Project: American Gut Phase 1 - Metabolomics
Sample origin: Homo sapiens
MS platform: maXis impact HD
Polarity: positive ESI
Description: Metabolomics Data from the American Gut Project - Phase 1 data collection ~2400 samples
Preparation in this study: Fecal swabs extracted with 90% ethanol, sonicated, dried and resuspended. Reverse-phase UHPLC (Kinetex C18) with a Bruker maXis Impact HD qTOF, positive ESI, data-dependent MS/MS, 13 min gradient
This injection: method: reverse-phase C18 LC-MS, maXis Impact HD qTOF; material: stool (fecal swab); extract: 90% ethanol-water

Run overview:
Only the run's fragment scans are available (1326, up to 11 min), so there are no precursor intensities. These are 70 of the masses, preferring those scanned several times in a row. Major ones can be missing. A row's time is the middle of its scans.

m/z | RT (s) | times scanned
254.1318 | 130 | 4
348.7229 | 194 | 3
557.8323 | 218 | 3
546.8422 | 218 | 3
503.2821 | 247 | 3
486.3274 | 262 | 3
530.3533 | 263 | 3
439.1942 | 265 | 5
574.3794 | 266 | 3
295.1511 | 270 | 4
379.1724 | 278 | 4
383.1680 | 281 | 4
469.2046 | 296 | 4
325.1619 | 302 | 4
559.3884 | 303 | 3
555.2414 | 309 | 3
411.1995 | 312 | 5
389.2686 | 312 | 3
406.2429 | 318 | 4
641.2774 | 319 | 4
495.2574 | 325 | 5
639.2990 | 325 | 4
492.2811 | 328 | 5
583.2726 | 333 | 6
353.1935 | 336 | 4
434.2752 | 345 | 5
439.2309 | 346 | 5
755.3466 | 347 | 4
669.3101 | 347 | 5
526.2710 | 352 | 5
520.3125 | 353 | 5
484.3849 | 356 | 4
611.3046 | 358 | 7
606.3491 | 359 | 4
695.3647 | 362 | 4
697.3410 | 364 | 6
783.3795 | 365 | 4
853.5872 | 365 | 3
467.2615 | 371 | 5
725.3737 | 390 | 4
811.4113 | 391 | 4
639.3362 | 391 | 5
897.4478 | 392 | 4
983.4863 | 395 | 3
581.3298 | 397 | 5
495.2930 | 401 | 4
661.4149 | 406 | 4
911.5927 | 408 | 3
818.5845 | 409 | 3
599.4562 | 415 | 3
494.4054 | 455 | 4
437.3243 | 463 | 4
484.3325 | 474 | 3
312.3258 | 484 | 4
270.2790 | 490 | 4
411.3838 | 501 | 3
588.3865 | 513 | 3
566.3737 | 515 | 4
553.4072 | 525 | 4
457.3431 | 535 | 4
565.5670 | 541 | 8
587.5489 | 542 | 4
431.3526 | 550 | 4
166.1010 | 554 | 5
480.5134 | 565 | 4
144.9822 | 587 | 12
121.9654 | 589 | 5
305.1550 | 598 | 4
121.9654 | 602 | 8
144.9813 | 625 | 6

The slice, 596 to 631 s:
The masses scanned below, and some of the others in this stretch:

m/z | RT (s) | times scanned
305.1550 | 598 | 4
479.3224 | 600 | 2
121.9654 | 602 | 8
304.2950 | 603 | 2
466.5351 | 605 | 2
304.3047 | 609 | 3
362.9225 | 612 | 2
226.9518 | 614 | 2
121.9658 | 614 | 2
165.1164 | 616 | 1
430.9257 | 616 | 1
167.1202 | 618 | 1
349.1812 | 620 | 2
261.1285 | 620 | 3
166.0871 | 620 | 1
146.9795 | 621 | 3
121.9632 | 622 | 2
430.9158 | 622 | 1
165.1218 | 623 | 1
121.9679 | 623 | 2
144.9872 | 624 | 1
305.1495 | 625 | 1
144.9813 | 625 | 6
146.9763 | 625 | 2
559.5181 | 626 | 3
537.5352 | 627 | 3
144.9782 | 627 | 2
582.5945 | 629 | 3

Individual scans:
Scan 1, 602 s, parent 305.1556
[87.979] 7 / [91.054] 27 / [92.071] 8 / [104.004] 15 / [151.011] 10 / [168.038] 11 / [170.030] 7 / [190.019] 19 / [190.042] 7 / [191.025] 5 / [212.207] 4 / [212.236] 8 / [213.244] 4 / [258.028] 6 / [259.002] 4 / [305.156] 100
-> Low-mass fragments fit 92.071 C3H10NO2+, 91.054 C7H7+.

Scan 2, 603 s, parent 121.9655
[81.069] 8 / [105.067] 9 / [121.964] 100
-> Likely inorganic or metal-containing ion. A better scan would help confirm this.

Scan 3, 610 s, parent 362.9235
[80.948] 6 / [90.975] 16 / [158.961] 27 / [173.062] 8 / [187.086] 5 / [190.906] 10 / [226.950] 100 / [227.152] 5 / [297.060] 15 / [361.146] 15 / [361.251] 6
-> Likely salt cluster ion.

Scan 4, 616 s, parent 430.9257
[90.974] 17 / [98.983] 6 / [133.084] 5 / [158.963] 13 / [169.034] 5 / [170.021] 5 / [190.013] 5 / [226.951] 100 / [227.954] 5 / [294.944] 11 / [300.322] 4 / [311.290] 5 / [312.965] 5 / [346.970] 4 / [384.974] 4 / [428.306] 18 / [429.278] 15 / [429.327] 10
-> Likely inorganic or metal-containing ion.

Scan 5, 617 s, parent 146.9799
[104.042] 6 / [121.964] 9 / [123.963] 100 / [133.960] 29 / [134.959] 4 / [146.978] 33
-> Likely inorganic or metal-containing ion.

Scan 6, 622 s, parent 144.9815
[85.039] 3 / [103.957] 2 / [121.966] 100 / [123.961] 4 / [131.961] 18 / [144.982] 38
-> Likely inorganic or metal-containing ion.

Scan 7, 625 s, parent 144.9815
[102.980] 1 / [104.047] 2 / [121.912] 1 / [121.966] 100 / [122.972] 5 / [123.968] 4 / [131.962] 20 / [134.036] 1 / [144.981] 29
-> Likely inorganic or metal-containing ion.

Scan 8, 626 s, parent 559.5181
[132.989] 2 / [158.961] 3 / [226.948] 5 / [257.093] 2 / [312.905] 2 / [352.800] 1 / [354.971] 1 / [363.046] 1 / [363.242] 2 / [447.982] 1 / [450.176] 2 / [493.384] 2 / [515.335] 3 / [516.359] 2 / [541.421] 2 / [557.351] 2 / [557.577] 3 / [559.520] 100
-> Best ion formula, uncertain: C34H68N2NaO2+. This ion alone may not settle the call.

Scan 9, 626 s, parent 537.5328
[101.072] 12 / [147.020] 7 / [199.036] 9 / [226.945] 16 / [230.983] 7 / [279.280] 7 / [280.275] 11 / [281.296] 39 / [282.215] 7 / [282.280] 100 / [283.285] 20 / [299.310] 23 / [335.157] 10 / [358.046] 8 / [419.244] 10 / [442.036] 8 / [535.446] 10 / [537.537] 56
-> Tentatively N-[2-(hexadecanoylamino)ethyl]hexadecanamide, CCCCCCCCCCCCCCCC(=O)NCCNC(=O)CCCCCCCCCCCCCCC or a related isomer (C34H68N2O2, [M+H]+). A better scan would help confirm this.
Fragment ions: 101.072 C4H9N2O+; 279.280 C18H35N2+; 281.296 C18H37N2+; 282.280 C18H36NO+; 537.537 precursor

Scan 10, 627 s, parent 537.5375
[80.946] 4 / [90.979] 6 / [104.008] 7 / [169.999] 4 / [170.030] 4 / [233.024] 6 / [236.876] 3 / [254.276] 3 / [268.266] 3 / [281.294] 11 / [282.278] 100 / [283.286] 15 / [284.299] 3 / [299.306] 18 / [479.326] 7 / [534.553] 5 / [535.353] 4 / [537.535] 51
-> Tentatively N-[2-(hexadecanoylamino)ethyl]hexadecanamide, CCCCCCCCCCCCCCCC(=O)NCCNC(=O)CCCCCCCCCCCCCCC or a related isomer (C34H68N2O2, [M+H]+). Class: Fatty Acyls.
Fragment ions: 281.294 C18H37N2+; 282.278 C18H36NO+; 299.306 C18H39N2O+; 537.535 precursor

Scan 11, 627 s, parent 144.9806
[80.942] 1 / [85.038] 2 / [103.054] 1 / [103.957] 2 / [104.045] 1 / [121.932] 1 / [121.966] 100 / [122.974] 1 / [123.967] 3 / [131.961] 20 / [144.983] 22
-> Likely inorganic or metal-containing ion.

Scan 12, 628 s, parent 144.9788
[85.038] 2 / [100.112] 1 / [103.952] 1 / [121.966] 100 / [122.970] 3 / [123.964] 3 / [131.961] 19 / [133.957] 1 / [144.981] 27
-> Likely inorganic or metal-containing ion.

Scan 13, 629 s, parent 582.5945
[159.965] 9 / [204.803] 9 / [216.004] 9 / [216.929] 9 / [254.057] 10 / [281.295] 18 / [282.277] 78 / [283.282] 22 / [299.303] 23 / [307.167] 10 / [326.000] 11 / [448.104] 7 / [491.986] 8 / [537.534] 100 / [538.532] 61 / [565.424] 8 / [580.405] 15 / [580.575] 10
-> Tentatively N-[2-(hexadecanoylamino)ethyl]octadecanamide, CCCCCCCCCCCCCCCCCC(=O)NCCNC(=O)CCCCCCCCCCCCCCC or a related isomer (C36H72N2O2, [M+NH4]+).
Fragment ions: 281.295 C18H37N2+; 282.277 C18H36NO+; 299.303 C18H39N2O+; 537.534 C34H69N2O2+ loss of C2H7N; 538.532 C33H68N3O2+ loss of C3H8

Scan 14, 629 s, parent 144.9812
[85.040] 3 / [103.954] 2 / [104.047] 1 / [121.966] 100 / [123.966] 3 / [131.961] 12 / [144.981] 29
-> Likely inorganic or metal-containing ion.

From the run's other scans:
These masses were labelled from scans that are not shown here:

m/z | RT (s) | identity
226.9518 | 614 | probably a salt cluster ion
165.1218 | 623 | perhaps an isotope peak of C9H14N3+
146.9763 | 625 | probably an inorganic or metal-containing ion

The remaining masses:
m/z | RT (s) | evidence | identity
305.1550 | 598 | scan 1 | unknown
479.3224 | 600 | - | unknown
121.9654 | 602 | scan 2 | probably an inorganic or metal-containing ion
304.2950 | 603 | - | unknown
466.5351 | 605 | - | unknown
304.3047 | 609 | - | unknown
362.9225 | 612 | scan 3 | probably a salt cluster ion
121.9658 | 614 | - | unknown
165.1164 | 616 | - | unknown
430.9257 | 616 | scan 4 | probably an inorganic or metal-containing ion
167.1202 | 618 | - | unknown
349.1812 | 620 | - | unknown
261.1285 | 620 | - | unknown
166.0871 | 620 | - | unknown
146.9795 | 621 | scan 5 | probably an inorganic or metal-containing ion
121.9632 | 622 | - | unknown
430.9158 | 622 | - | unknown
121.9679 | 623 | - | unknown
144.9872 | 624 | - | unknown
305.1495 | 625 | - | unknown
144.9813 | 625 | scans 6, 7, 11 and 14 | probably an inorganic or metal-containing ion
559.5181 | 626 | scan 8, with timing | probably [M+Na]+ of the molecule that gives 537.5352 (tentatively N-[2-(hexadecanoylamino)ethyl]hexadecanamide or an isomer), usually a lab contaminant
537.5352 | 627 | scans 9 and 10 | tentatively N-[2-(hexadecanoylamino)ethyl]hexadecanamide or an isomer, C34H68N2O2 [M+H]+, usually a lab contaminant
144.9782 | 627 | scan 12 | probably an inorganic or metal-containing ion
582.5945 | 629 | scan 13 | tentatively N-[2-(hexadecanoylamino)ethyl]octadecanamide or an isomer, C36H72N2O2 [M+NH4]+, usually a lab contaminant

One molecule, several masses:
- At 627 s, 2 masses probably come from one molecule, tentatively N-[2-(hexadecanoylamino)ethyl]hexadecanamide or an isomer (C34H68N2O2), usually a lab contaminant: 537.5352 [M+H]+ and 559.5181 [M+Na]+.